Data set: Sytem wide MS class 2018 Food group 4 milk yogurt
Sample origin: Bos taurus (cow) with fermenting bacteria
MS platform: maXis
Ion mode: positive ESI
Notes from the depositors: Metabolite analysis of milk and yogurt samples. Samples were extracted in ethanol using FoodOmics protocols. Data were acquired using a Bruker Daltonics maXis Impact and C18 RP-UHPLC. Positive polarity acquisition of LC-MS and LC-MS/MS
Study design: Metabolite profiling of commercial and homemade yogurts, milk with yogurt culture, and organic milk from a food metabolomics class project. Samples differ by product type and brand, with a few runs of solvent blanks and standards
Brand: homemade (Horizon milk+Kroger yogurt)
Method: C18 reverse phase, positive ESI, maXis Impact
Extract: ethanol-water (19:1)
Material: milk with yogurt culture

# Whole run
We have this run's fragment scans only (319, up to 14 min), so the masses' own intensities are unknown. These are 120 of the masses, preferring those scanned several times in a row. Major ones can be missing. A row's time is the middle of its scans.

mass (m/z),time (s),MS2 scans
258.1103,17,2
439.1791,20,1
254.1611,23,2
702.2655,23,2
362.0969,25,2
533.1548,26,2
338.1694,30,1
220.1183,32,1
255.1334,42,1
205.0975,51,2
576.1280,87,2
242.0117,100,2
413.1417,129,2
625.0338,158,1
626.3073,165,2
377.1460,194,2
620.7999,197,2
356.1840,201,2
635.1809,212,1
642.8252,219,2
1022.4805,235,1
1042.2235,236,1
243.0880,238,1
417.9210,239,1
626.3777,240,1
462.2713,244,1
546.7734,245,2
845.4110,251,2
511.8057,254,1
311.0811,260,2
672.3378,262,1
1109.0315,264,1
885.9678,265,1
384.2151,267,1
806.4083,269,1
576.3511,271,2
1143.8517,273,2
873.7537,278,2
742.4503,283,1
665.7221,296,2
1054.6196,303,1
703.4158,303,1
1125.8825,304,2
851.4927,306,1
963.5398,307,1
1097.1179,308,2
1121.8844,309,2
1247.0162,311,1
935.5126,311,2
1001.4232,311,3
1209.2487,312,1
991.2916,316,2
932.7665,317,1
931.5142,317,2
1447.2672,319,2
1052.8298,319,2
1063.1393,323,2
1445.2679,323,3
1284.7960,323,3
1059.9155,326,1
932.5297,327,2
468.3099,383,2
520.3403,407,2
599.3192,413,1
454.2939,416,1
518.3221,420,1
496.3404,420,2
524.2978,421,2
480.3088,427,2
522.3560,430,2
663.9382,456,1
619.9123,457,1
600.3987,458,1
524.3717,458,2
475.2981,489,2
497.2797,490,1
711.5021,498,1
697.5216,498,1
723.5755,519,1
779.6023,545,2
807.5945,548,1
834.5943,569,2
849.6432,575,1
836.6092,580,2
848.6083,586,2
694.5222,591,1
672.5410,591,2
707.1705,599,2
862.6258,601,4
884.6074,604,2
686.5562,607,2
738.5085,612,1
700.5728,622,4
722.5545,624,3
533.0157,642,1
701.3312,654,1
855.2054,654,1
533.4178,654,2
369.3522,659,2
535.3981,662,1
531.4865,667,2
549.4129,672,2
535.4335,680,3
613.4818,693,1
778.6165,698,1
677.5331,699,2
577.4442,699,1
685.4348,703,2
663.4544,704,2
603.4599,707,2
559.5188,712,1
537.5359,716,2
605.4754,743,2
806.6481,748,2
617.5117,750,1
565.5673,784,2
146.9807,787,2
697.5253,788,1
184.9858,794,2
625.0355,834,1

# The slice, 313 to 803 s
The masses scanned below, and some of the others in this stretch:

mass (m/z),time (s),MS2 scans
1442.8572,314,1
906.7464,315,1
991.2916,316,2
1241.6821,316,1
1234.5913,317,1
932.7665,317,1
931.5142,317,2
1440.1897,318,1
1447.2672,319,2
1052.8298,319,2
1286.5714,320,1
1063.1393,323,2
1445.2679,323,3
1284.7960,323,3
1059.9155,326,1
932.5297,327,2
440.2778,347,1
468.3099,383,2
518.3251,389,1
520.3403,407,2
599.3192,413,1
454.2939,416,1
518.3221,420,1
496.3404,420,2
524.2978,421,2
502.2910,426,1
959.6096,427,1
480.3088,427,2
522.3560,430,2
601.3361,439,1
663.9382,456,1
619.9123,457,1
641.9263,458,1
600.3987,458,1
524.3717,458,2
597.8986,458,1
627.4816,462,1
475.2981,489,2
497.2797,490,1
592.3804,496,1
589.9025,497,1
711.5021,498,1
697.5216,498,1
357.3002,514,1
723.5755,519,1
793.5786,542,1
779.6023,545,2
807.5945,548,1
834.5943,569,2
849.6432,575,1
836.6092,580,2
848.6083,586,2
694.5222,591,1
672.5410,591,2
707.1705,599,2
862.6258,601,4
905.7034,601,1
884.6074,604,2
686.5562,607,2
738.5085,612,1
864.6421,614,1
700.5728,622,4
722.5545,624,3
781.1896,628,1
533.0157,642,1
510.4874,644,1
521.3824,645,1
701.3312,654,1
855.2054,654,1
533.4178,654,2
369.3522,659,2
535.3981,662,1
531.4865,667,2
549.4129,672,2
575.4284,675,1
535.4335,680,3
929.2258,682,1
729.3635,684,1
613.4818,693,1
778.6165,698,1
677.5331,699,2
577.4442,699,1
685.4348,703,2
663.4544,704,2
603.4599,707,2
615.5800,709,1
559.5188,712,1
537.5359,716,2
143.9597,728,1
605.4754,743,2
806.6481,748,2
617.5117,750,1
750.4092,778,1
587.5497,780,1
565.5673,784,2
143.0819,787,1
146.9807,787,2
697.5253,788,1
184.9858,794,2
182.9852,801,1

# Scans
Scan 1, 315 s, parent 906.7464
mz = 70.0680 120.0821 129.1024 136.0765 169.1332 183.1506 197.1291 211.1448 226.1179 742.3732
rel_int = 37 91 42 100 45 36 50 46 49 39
Low-mass fragments fit 136.0765 C8H10NO+, 129.1024 C6H13N2O+.

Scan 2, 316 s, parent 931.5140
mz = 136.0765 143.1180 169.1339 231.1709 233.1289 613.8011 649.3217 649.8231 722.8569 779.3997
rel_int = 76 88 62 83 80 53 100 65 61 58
Low-mass fragments fit 169.1339 C9H17N2O+, 143.1180 C7H15N2O+, 136.0765 C8H10NO+.

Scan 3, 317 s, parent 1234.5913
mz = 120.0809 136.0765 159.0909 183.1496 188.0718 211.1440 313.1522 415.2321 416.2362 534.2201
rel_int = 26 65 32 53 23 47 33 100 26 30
Low-mass fragments fit 136.0765 C8H10NO+, 120.0809 C8H10N+.

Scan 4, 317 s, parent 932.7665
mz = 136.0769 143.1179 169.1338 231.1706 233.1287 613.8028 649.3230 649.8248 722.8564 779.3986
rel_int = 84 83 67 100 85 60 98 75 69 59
Low-mass fragments fit 169.1338 C9H17N2O+.

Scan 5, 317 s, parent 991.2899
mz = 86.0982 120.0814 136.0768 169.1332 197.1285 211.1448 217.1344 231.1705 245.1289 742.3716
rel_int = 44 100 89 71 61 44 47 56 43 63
Low-mass fragments fit 120.0814 C8H10N+.

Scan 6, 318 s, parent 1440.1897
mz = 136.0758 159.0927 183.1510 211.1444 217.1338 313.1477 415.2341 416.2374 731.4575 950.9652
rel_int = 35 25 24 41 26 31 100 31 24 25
Low-mass fragments fit 159.0927 C10H11N2+, 136.0758 C8H10NO+.

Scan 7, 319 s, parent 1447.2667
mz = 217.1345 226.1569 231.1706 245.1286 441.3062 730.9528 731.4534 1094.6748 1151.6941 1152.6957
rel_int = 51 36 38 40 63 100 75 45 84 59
Unknown.

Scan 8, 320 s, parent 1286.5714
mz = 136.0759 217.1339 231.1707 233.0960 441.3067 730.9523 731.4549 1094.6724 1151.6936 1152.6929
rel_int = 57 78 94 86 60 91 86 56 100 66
Low-mass fragments fit 136.0759 C8H10NO+.

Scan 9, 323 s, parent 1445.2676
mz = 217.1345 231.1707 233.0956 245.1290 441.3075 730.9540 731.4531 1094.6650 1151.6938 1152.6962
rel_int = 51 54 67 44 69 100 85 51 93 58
Not annotated.

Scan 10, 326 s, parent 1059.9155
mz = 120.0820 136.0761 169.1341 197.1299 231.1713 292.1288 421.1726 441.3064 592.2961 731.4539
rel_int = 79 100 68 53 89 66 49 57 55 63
Low-mass fragments fit 169.1341 C9H17N2O+, 136.0761 C8H10NO+.

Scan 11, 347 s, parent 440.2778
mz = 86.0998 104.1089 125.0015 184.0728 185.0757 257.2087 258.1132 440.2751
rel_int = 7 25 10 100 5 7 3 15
Ion formula C20H43NO7P+; adduct and structure open. Class: Glycerophospholipids. This scan alone may not settle the call.

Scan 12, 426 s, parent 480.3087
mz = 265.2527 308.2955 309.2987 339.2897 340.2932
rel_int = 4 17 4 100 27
Lipid: LPE 18:1 (C23H46NO7P, [M+H]+). Double-bond position and branching are not determined.
Peak assignments: 308.2955 C20H38NO+

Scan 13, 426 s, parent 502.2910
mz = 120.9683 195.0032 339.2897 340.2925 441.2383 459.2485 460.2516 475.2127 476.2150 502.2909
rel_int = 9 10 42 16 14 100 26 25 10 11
Appears at about the same time as scan 12, and together they fit one molecule, C23H46NO7P, as [M+H]+ there and [M+Na]+ here. So this ion is probably C23H46NNaO7P+.

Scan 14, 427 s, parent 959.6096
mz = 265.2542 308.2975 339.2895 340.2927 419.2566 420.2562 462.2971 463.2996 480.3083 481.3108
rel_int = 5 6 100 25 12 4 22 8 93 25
Elutes with scan 12, and the two masses fit one molecule, C23H46NO7P, as [M+H]+ there and [2M+H]+ here. So this ion is probably C46H93N2O14P2+.

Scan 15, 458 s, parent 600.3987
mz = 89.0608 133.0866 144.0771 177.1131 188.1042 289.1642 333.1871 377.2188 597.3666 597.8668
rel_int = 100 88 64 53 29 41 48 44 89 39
Low-mass fragments fit 144.0771 C5H10N3O2+, 133.0866 C6H13O3+.

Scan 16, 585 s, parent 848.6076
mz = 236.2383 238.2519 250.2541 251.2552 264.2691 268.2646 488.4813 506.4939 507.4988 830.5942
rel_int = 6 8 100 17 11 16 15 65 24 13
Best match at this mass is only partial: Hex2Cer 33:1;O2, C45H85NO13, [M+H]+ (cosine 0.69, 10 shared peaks).

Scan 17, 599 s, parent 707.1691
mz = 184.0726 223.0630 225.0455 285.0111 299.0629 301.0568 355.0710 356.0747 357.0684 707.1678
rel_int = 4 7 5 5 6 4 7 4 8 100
Reads as siloxane background ion. This scan alone may not settle the call.

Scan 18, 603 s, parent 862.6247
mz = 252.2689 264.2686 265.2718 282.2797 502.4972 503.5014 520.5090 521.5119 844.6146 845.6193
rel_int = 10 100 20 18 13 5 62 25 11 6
Ion formula C46H88NO13+; adduct and structure open. This scan alone may not settle the call.

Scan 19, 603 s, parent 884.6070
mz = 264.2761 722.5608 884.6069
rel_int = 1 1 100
Ion formula probably C46H87NNaO13+. This scan alone may not settle the call.

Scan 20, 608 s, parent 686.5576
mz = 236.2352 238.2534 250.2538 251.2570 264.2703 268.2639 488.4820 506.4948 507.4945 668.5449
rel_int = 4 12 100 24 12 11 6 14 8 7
A weak lead: HexCer 33:1;O2, C39H75NO8, [M+H]+.
Peak assignments: 507.4945 C37H63+; 506.4948 C33H64NO2+; 268.2639 C17H34NO+; 264.2703 C18H34N+; 250.2538 C17H32N+; 238.2534 C16H32N+

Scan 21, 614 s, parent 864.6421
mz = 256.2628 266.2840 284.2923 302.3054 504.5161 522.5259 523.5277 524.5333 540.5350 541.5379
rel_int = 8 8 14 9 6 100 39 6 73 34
A weak lead: Hex2Cer 34:0;O2, C46H89NO13, [M+H]+.

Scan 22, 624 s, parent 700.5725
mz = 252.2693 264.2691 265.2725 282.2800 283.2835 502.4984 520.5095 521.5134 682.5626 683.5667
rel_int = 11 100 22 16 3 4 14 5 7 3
The fragments point to hexosylceramide: HexCer 18:1;O2/16:0, C40H77NO8, [M+H]+.
Peak assignments: 682.5626 C40H76NO7+ loss of H2O; 520.5095 C34H66NO2+; 282.2800 C18H36NO+; 264.2691 C18H34N+; 252.2693 C17H34N+

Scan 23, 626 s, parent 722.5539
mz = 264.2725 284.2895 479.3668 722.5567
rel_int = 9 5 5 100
Comes out with scan 22, and together they fit one molecule, C40H77NO8, as [M+H]+ there and [M+Na]+ here. That would make the ion C40H77NNaO8+.

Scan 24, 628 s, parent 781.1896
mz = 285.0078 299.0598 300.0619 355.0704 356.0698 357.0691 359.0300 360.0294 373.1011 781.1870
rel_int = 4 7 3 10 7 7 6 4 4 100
Reads as siloxane background ion.

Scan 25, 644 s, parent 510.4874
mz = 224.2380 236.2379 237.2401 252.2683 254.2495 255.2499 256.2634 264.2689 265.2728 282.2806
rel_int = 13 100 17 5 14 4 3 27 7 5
A weak lead: Cer 32:1;O2, C32H63NO3, [M+H]+.
Peak assignments: 282.2806 C18H36NO+; 264.2689 C18H34N+; 254.2495 C16H32NO+; 236.2379 C16H30N+; 224.2380 C15H30N+

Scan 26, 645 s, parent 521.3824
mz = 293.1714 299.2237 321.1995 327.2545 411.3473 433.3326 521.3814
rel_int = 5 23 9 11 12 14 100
Ion formula probably C29H54NaO6+.
Peak assignments: 521.3814 C29H54NaO6+ (precursor); 433.3326 C27H45O4+; 411.3473 C23H48NaO4+; 327.2545 C19H35O4+; 299.2237 C17H31O4+

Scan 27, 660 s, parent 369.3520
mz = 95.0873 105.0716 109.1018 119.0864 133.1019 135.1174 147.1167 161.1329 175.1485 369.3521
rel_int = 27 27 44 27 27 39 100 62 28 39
Tentatively Cholesterol, CC(C)CCCC(C)C1CCC2C3CC=C4CC(O)CCC4(C)C3CCC12C (C27H46O, [M+H-H2O]+). Class: Steroids and steroid derivatives.
Candidates for C27H46O [M+H-H2O]+, with the chance of each: Cholesterol, CC(C)CCCC(C)C1CCC2C3CC=C4CC(O)CCC4(C)C3CCC12C: 59%; other: 41%
Peak assignments: 369.3521 C27H45+ (precursor); 175.1485 C13H19+; 161.1329 C12H17+; 147.1167 C11H15+; 135.1174 C10H15+; 133.1019 C10H13+; 119.0864 C9H11+; 109.1018 C8H13+

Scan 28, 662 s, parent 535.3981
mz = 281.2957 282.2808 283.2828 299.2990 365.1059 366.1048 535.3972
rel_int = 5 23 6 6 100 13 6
Ion formula C30H56NaO6+; adduct and structure open. This scan alone may not settle the call. Much of the strong signal is not assigned to this ion.

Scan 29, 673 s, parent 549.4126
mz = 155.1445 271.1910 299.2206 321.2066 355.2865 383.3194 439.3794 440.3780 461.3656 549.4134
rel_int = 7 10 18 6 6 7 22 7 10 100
Ion formula probably C31H58NaO6+.
Peak assignments: 549.4134 C31H58NaO6+ (precursor); 461.3656 C29H49O4+; 439.3794 C27H51O4+; 355.2865 C21H39O4+; 299.2206 C15H32NaO4+; 271.1910 C15H27O4+; 155.1445 C10H19O+

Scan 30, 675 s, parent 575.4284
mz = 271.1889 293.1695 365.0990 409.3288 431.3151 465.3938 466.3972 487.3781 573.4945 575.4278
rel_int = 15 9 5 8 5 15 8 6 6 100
Ion formula probably C33H60NaO6+.
Peak assignments: 575.4278 C33H60NaO6+ (precursor); 487.3781 C29H52NaO4+ loss of C4H8O2; 465.3938 C27H54NaO4+; 431.3151 C25H44NaO4+; 271.1889 C13H28NaO4+

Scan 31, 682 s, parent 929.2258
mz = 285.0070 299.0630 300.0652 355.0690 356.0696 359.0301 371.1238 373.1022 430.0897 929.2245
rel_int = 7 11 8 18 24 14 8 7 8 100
Reads as siloxane background ion. This scan alone may not settle the call.

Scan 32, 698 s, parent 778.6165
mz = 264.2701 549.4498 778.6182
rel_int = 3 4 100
Probably HexCer 38:1;O2, C44H85NO8, as [M+Na]+. This scan alone may not settle the call.
Peak assignments: 778.6182 C44H85NNaO8+ (precursor); 549.4498 C32H62NaO5+; 264.2701 C18H34N+

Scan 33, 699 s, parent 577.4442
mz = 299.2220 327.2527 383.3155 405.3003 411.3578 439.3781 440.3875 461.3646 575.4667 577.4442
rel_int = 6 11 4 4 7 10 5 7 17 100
Ion formula C33H62NaO6+; adduct and structure open. Class: Glycerolipids.
Peak assignments: 577.4442 C33H62NaO6+ (precursor); 439.3781 C25H52NaO4+; 405.3003 C23H42NaO4+; 383.3155 C21H44NaO4+; 327.2527 C17H36NaO4+; 299.2220 C17H31O4+

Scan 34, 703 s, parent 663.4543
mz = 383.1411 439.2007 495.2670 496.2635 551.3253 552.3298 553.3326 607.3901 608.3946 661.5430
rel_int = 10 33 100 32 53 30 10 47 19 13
Ion formula probably C42H64O4P+. The call may need more than this one scan.

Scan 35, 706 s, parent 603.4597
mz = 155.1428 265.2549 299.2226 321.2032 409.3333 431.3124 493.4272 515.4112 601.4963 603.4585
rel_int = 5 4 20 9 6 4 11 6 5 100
Ion formula probably C35H64NaO6+.
Peak assignments: 603.4585 C35H64NaO6+ (precursor); 515.4112 C33H55O4+; 493.4272 C31H57O4+; 409.3333 C25H45O4+; 299.2226 C17H31O4+; 155.1428 C10H19O+

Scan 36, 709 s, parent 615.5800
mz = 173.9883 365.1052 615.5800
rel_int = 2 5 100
Ion formula C38H76N2NaO2+; adduct and structure open. This ion alone may not settle the call.

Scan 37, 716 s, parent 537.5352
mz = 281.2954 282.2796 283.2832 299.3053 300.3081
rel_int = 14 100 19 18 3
[M+H]+ of C34H68N2O2; a weak lead is N-[2-(hexadecanoylamino)ethyl]hexadecanamide, CCCCCCCCCCCCCCCC(=O)NCCNC(=O)CCCCCCCCCCCCCCC or something close to it. Class: Fatty Acyls. This scan alone may not settle the call.
Peak assignments: 282.2796 C18H36NO+; 281.2954 C18H37N2+

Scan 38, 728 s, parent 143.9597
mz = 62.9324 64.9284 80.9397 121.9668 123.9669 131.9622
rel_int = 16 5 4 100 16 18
Reads as inorganic or metal-containing ion.

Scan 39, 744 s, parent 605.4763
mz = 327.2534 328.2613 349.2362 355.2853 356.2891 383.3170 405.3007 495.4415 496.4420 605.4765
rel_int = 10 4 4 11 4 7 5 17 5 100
Ion formula probably C35H66NaO6+.
Peak assignments: 605.4765 C35H66NaO6+ (precursor); 383.3170 C23H43O4+; 355.2853 C21H39O4+; 349.2362 C19H34NaO4+; 327.2534 C19H35O4+

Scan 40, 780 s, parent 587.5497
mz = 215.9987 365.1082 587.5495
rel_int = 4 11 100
Ion formula C36H72N2NaO2+; adduct and structure open. This ion alone may not settle the call.

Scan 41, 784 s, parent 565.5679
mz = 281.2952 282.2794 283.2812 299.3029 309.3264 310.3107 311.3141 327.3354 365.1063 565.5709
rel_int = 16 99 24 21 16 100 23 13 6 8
Ion formula C36H73N2O2+; adduct and structure open.

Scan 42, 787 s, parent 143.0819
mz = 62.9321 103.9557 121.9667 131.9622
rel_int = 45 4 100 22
Ion formula probably C6H11N2O2+. Much of the strong signal is not assigned to this ion.

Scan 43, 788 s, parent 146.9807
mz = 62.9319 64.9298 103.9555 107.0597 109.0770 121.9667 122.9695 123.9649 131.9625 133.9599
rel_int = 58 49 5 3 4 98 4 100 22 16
Reads as inorganic or metal-containing ion.

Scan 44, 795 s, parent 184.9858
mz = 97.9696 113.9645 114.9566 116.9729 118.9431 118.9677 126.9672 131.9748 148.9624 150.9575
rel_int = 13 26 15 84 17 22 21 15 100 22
Reads as inorganic or metal-containing ion.

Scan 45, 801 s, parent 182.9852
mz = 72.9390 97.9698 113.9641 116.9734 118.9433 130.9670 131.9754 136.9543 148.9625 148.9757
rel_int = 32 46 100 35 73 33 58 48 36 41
Reads as inorganic or metal-containing ion.

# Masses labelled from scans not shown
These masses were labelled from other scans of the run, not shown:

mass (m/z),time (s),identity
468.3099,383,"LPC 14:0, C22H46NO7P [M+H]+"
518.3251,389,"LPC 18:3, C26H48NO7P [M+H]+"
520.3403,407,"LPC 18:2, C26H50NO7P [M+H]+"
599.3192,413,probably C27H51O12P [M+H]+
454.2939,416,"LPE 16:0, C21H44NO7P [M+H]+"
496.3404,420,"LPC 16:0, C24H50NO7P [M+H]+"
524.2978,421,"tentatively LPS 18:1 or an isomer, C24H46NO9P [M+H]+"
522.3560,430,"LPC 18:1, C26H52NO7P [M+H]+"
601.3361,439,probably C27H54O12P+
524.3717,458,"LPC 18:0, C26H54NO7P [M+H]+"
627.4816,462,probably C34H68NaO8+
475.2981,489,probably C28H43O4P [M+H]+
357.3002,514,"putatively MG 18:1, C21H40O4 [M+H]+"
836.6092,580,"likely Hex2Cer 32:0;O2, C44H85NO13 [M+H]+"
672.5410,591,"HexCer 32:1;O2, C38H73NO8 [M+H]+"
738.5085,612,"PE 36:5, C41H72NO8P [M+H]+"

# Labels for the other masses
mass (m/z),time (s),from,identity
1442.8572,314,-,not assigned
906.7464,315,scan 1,not assigned
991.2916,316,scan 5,not assigned
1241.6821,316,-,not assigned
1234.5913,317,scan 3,not assigned
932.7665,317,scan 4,not assigned
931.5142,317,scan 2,not assigned
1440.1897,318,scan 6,not assigned
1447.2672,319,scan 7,not assigned
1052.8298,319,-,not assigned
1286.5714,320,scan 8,not assigned
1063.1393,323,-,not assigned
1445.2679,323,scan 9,not assigned
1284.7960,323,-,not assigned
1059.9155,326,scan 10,not assigned
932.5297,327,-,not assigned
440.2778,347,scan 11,probably C20H43NO7P+
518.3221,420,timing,probably [M+Na]+ of the molecule that gives 496.3404 (LPC 16:0)
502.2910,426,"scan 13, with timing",probably [M+Na]+ of the molecule that gives 480.3088 (LPE 18:1)
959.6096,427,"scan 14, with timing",probably [2M+H]+ of the molecule that gives 480.3088 (LPE 18:1)
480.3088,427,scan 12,"LPE 18:1, C23H46NO7P [M+H]+"
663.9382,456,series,"likely a PEG-type polymer or detergent, one of a series with steps of C2H4O"
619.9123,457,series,"likely a PEG-type polymer or detergent, one of a series with steps of C2H4O"
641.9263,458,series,"likely a PEG-type polymer or detergent, one of a series with steps of C2H4O"
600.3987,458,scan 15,not assigned
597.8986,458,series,"likely a PEG-type polymer or detergent, one of a series with steps of C2H4O"
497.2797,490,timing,probably [M+Na]+ of the molecule that gives 475.2981 (C28H43O4P)
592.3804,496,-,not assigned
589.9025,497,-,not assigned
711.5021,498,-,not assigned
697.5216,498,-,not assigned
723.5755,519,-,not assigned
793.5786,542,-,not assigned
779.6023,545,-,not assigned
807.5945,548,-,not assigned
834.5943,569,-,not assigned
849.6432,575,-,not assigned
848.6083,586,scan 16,not assigned
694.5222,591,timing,probably [M+Na]+ of the molecule that gives 672.5410 (HexCer 32:1;O2)
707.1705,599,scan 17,probably a siloxane background ion
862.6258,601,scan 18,probably C46H88NO13+
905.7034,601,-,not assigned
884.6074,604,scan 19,tentatively C46H87NNaO13+
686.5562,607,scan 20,"tentatively HexCer 33:1;O2, C39H75NO8 [M+H]+"
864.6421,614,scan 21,"tentatively Hex2Cer 34:0;O2, C46H89NO13 [M+H]+"
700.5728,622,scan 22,"HexCer 18:1;O2/16:0, C40H77NO8 [M+H]+"
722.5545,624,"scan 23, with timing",probably [M+Na]+ of the molecule that gives 700.5728 (HexCer 18:1;O2/16:0)
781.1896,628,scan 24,probably a siloxane background ion
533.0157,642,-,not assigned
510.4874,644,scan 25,"tentatively Cer 32:1;O2, C32H63NO3 [M+H]+"
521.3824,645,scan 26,tentatively C29H54NaO6+
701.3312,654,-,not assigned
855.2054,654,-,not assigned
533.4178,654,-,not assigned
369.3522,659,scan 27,"tentatively Cholesterol, C27H46O [M+H-H2O]+"
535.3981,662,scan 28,probably C30H56NaO6+ (the spectrum may be mixed)
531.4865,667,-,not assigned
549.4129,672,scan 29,tentatively C31H58NaO6+
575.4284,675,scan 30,tentatively C33H60NaO6+
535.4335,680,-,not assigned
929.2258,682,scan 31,probably a siloxane background ion
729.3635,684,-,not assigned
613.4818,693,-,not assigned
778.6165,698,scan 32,"likely HexCer 38:1;O2, C44H85NO8 [M+Na]+"
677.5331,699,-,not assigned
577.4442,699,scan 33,C33H62NaO6+
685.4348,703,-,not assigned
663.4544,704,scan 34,tentatively C42H64O4P+
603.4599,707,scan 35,tentatively C35H64NaO6+
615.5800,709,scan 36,probably C38H76N2NaO2+
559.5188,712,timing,"probably [M+Na]+ of the molecule that gives 537.5359 (tentatively N-[2-(hexadecanoylamino)ethyl]hexadecanamide or an isomer), usually a lab contaminant"
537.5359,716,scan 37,"tentatively N-[2-(hexadecanoylamino)ethyl]hexadecanamide or an isomer, C34H68N2O2 [M+H]+, usually a lab contaminant"
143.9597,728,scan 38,probably an inorganic or metal-containing ion
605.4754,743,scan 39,tentatively C35H66NaO6+
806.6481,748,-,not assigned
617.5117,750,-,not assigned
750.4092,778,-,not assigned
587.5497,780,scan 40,probably C36H72N2NaO2+
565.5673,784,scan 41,probably C36H73N2O2+
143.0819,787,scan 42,tentatively C6H11N2O2+ (the spectrum may be mixed)
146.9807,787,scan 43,probably an inorganic or metal-containing ion
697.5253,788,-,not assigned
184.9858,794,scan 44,probably an inorganic or metal-containing ion
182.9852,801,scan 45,probably an inorganic or metal-containing ion

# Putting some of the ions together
- At 420 s, 2 masses probably come from one molecule, LPC 16:0 (C24H50NO7P): 496.3404 [M+H]+ and 518.3221 [M+Na]+.
- At 427 s, 3 masses probably come from one molecule, LPE 18:1 (C23H46NO7P): 480.3088 [M+H]+, 502.2910 [M+Na]+ and 959.6096 [2M+H]+.
- At 489 s, 2 masses probably come from one molecule, C28H43O4P: 475.2981 [M+H]+ and 497.2797 [M+Na]+.
- At 591 s, 2 masses probably come from one molecule, HexCer 32:1;O2 (C38H73NO8): 672.5410 [M+H]+ and 694.5222 [M+Na]+.
- At 622 s, 2 masses probably come from one molecule, HexCer 18:1;O2/16:0 (C40H77NO8): 700.5728 [M+H]+ and 722.5545 [M+Na]+.
- At 716 s, 2 masses probably come from one molecule, tentatively N-[2-(hexadecanoylamino)ethyl]hexadecanamide or an isomer (C34H68N2O2), usually a lab contaminant: 537.5359 [M+H]+ and 559.5188 [M+Na]+.